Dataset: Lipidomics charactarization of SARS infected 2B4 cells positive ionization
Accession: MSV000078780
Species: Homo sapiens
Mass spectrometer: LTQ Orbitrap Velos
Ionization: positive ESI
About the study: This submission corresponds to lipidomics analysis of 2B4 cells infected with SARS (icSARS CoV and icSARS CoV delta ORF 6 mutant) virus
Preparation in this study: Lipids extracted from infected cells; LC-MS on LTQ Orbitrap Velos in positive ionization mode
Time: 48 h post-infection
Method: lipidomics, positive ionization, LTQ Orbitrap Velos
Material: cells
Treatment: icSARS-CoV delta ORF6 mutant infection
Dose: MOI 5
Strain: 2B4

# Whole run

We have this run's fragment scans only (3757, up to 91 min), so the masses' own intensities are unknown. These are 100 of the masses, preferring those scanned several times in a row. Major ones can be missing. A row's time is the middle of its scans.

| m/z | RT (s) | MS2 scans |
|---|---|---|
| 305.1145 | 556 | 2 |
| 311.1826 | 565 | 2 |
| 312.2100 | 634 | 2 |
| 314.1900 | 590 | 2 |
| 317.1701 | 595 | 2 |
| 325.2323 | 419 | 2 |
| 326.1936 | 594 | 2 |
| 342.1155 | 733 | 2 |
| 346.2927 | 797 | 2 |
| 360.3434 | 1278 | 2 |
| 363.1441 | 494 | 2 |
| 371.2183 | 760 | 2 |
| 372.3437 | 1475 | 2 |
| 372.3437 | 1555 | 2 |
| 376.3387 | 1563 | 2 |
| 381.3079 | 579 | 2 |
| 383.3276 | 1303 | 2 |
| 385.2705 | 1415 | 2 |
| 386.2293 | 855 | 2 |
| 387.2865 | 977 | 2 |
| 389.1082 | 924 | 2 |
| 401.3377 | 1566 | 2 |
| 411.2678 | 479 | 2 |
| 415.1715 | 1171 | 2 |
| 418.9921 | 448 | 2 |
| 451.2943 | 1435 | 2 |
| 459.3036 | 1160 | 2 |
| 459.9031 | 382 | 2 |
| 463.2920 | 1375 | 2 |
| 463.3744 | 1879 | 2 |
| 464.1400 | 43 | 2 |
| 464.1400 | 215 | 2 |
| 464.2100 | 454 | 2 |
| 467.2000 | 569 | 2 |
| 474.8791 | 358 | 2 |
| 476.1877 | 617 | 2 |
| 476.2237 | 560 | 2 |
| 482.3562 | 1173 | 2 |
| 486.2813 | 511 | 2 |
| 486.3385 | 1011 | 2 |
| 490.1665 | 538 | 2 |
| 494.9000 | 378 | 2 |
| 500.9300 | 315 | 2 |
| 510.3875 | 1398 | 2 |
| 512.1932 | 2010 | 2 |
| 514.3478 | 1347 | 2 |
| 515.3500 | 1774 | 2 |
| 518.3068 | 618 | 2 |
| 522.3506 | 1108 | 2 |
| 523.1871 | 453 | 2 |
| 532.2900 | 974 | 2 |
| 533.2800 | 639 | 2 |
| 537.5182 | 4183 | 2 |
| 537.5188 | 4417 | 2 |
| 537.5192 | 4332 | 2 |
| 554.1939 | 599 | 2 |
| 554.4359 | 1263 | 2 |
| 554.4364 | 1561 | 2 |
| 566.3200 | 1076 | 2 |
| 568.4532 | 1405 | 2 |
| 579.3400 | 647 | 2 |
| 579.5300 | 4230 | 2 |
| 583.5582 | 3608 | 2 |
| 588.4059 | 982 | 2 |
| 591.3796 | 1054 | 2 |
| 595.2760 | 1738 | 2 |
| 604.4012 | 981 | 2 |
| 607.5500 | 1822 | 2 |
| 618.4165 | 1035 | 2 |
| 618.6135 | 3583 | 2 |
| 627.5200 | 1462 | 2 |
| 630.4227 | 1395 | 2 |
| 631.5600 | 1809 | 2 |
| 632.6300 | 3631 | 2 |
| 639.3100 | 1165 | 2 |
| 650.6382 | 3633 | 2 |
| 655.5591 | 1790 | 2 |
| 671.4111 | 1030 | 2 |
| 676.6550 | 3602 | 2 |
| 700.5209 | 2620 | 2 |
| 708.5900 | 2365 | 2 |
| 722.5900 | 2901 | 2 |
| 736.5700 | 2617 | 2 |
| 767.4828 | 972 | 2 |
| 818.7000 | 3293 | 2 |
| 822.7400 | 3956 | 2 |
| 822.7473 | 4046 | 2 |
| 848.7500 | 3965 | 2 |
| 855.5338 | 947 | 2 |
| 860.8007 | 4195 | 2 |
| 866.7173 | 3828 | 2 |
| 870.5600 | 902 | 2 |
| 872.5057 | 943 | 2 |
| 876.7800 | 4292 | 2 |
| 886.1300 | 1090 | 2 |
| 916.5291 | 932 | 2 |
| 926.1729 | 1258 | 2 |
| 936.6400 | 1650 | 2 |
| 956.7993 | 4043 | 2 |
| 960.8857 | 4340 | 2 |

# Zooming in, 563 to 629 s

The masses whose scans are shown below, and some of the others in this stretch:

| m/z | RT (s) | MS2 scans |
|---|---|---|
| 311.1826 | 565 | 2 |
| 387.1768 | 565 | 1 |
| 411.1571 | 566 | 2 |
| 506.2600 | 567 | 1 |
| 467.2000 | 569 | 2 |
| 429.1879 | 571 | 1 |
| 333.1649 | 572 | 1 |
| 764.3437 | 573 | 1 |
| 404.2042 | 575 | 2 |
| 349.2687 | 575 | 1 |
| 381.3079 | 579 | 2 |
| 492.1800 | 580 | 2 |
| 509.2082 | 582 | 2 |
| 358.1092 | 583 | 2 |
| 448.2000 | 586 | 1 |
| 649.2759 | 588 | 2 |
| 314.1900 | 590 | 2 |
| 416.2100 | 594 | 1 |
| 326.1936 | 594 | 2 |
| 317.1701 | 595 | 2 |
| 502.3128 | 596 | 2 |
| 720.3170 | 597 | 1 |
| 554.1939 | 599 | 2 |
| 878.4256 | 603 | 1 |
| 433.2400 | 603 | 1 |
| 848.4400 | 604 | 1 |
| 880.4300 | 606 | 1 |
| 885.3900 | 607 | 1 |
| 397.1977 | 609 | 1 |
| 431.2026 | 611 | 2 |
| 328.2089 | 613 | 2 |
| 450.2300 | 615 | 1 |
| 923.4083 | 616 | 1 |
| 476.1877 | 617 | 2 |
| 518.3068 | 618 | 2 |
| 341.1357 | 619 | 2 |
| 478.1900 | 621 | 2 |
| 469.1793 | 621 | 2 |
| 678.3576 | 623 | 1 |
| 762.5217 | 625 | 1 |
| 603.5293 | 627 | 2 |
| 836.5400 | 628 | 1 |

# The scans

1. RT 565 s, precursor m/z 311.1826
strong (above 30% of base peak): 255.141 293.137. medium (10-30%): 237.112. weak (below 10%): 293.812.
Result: Best ion formula, uncertain: C17H27O5+. This scan alone may not settle the call. Much of the strong signal is not assigned to this ion.

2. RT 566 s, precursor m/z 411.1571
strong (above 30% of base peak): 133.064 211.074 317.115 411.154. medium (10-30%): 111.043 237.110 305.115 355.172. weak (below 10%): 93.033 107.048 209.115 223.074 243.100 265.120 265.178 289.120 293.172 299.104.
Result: Small ions: 111.043 C6H7O2+, 107.048 C7H7O+, 93.033 C6H5O+. Ranked ion formulas (unconfirmed): C24H27O4S+ 0.16.

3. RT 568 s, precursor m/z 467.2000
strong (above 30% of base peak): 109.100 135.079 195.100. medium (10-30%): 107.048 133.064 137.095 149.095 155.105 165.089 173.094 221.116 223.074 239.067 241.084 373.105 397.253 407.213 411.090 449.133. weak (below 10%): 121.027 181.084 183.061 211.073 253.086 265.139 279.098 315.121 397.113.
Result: Small ions: 149.095 C10H13O+, 137.095 C9H13O+, 135.079 C9H11O+, 109.100 C8H13+. Ranked ion formulas (unconfirmed): C25H32NaO7+ 0.09.

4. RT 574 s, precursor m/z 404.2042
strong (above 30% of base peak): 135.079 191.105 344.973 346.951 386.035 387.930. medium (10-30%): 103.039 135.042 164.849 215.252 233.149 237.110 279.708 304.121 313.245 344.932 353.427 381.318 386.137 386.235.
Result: Best ion formula, uncertain: C22H30NO6+.

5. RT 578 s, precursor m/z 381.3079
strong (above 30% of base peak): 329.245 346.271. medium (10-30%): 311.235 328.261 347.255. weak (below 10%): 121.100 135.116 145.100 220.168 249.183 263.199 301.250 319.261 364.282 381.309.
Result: Losses from the precursor: H2O + NH3 to 346.271. Ranked ion formulas (unconfirmed): C22H41N2O3+ 0.78. Top candidate: [M+H]+ of C22H40N2O3. If C22H41N2O3+: assigned product ions: 364.282 C22H38NO3+, 346.271 C22H36NO2+, 328.261 C22H34NO+, 319.261 C21H35O2+, 301.250 C21H33O+, 263.199 C17H27O2+, 249.183 C16H25O2+, 220.168 C14H22NO+, 145.100 C11H13+, 135.116 C10H15+, 121.100 C9H13+.

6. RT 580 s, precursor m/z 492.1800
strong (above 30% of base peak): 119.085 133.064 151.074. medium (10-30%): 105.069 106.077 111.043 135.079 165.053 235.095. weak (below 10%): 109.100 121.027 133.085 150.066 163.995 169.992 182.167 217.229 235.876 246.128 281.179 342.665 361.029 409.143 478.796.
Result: Ranked ion formulas (unconfirmed): C28H30NO5S+ 0.72. If C28H30NO5S+: assigned ions: 409.143 C24H25O4S+, 235.095 C13H15O4+, 165.053 C9H9O3+, 151.074 C9H11O2+, 135.079 C9H11O+, 133.064 C9H9O+, 121.027 C7H5O2+, 119.085 C9H11+, 111.043 C6H7O2+, 109.100 C8H13+, 105.069 C8H9+.

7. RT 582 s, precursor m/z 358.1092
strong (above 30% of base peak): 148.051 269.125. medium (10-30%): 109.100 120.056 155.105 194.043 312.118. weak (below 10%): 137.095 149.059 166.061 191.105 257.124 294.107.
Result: Small ions: 155.105 C9H15O2+, 109.100 C8H13+.

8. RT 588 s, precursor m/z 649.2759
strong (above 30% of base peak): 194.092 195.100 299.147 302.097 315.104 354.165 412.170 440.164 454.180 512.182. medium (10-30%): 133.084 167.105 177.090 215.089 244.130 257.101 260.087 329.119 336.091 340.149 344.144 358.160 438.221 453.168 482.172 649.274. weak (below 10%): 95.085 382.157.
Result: Small ions: 95.085 C7H11+. Ranked ion formulas (unconfirmed): C28H45N2O15+ 0.09.

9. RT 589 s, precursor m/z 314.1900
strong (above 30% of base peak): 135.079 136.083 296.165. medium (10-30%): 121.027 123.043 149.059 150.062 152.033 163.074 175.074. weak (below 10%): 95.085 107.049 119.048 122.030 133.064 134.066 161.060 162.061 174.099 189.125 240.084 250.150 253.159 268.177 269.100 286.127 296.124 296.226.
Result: Small ions: 135.079 C9H11O+, 123.043 C7H7O2+, 107.049 C7H7O+, 95.085 C7H11+.

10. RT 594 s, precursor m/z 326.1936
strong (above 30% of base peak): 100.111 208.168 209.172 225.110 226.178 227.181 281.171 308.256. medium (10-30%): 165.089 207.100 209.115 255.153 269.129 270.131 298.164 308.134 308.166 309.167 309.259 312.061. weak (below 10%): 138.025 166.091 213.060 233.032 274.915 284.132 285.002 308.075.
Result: Best ion formula, uncertain: C17H28NO5+. Estimated probability 0.59.
Annotated peaks: m/z 100.111 C6H14N+ | m/z 165.089 C10H13O2+ | m/z 207.100 C12H15O3+ | m/z 208.168 C13H22NO+ | m/z 209.115 C12H17O3+ | m/z 225.110 C12H17O4+ | m/z 226.178 C13H24NO2+ | m/z 270.131 C13H20NO5+ | m/z 281.171 C16H25O4+ | m/z 309.167 C17H25O5+

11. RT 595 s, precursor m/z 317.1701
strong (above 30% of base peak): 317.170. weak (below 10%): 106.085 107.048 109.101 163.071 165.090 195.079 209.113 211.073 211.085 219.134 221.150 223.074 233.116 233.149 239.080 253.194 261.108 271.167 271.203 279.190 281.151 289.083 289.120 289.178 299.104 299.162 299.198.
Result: Losses from the precursor: C4H8 to 261.108. Small ions: 109.101 C8H13+, 107.048 C7H7O+, 106.085 C4H12NO2+.

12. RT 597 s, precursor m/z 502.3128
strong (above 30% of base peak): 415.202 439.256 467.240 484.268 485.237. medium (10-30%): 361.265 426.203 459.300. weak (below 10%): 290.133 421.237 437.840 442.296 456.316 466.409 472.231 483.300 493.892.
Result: Composition C29H44NO6+; not identified further. This scan alone may not settle the call. Much of the strong signal is not assigned to this ion.

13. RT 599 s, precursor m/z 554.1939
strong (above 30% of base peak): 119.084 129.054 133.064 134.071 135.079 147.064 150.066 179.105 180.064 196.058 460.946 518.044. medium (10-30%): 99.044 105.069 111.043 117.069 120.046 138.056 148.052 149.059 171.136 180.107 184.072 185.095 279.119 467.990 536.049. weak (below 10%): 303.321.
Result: Small ions: 135.079 C9H11O+, 129.054 C6H9O3+, 119.084 C9H11+, 117.069 C9H9+, 111.043 C6H7O2+, 105.069 C8H9+, 99.044 C5H7O2+.

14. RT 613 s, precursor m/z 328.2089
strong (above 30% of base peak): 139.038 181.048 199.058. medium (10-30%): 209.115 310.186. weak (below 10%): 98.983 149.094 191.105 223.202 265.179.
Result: C17H30NO5+; most likely C17H26O5 as [M+NH4]+. No structure assigned.

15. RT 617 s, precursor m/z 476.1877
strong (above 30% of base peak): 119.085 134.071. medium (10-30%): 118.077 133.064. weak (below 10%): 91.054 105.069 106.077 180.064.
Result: Best ion formula, uncertain: C24H30NO9+. This scan alone may not settle the call. Estimated probability 0.75.
Annotated peaks: m/z 91.054 C7H7+ | m/z 105.069 C8H9+ | m/z 118.077 C9H10+• | m/z 119.085 C9H11+ | m/z 133.064 C9H9O+ | m/z 134.071 C9H10O+• | m/z 180.064 C9H10NO3+

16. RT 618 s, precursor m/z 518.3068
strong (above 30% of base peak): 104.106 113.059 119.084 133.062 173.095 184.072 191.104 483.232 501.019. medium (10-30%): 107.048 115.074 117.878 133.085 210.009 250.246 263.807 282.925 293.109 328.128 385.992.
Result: Small ions: 133.085 C6H13O3+, 119.084 C9H11+, 113.059 C6H9O2+, 104.106 C5H14NO+. Possible markers: 133.085 (polyethylene glycol unit), 104.106 (choline).

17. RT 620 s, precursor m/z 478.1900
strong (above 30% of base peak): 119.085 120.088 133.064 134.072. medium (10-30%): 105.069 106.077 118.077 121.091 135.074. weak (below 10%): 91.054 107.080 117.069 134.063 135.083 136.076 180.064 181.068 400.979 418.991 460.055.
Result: Small ions: 119.085 C9H11+, 117.069 C9H9+, 105.069 C8H9+, 91.054 C7H7+.

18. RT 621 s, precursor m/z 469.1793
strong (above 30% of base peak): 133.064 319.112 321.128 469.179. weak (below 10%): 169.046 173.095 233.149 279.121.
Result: C24H30NaO8+; most likely C24H30O8 as [M+Na]+. No structure assigned. Estimated probability 0.82.
Annotated peaks: m/z 133.064 C9H9O+ | m/z 169.046 C6H10NaO4+ | m/z 173.095 C12H13O+ | m/z 233.149 C13H22NaO2+ | m/z 279.121 C15H19O5+ | m/z 319.112 C15H20NaO6+ | m/z 321.128 C15H22NaO6+ | m/z 469.179 C24H30NaO8+ precursor

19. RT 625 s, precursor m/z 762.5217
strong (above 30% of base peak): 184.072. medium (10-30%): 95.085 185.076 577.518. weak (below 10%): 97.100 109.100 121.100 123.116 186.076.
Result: Lipid PS 34:1 (C40H76NO10P, [M+H]+); chains and positions are not fixed. This scan alone may not settle the call. Estimated probability 0.92.
Annotated peaks: m/z 95.085 C7H11+ | m/z 97.100 C7H13+ | m/z 109.100 C8H13+ | m/z 121.100 C9H13+ | m/z 123.116 C9H15+ | m/z 184.072 C5H15NO4P+

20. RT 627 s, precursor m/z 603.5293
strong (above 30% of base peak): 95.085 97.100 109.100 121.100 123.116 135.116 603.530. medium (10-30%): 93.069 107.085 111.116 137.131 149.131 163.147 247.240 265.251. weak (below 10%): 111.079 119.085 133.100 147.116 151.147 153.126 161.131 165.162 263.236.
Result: C39H71O4+; most likely C39H72O5 as [M+H-H2O]+. No structure assigned. Estimated probability 0.90. Likely class: Glycerolipids.
Annotated peaks: m/z 93.069 C7H9+ | m/z 95.085 C7H11+ | m/z 97.100 C7H13+ | m/z 107.085 C8H11+ | m/z 109.100 C8H13+ | m/z 111.079 C7H11O+ | m/z 111.116 C8H15+ | m/z 119.085 C9H11+ | m/z 121.100 C9H13+ | m/z 123.116 C9H15+ | m/z 133.100 C10H13+ | m/z 135.116 C10H15+ | m/z 137.131 C10H17+ | m/z 147.116 C11H15+ | m/z 149.131 C11H17+ | m/z 151.147 C11H19+ | m/z 153.126 C10H17O+ | m/z 161.131 C12H17+ | m/z 163.147 C12H19+ | m/z 165.162 C12H21+ | m/z 247.240 C18H31+ | m/z 263.236 C18H31O+ | m/z 265.251 C18H33O+ | m/z 603.530 C39H71O4+ precursor

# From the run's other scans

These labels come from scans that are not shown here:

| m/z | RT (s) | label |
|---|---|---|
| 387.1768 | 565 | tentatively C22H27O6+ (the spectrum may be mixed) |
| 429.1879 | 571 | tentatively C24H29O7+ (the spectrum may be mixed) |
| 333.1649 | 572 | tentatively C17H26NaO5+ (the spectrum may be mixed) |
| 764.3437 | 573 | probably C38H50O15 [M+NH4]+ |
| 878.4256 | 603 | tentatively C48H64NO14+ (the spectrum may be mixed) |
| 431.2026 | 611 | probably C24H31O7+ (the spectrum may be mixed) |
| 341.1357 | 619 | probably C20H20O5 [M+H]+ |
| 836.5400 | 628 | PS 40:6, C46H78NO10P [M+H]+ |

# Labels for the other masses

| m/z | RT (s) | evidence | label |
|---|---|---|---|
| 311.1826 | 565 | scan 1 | tentatively C17H27O5+ (the spectrum may be mixed) |
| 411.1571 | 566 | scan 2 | unlabelled |
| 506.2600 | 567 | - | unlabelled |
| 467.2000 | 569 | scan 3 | unlabelled |
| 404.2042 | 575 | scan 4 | tentatively C22H30NO6+ |
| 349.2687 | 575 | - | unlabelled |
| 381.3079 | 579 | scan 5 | unlabelled |
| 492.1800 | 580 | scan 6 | unlabelled |
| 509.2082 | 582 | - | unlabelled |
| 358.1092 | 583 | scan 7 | unlabelled |
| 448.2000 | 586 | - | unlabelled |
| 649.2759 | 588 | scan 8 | unlabelled |
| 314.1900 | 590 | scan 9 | unlabelled |
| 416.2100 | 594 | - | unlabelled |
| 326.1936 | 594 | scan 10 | tentatively C17H28NO5+ |
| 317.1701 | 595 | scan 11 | unlabelled |
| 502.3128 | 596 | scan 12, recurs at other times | probably C29H44NO6+ (the spectrum may be mixed) (perhaps background, or a peak's tail) |
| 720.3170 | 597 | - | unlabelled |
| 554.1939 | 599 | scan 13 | unlabelled |
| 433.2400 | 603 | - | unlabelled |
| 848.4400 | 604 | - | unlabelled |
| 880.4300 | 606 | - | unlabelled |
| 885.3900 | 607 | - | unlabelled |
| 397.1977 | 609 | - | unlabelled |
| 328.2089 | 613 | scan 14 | probably C17H26O5 [M+NH4]+ |
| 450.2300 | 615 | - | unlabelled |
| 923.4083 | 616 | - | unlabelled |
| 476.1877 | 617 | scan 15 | tentatively C24H30NO9+ |
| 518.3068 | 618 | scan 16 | unlabelled |
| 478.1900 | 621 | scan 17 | unlabelled |
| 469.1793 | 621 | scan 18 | probably C24H30O8 [M+Na]+ |
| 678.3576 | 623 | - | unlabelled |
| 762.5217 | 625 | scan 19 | likely PS 34:1, C40H76NO10P [M+H]+ |
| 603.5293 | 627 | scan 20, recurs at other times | probably C39H72O5 [M+H-H2O]+ (perhaps background, or a peak's tail) |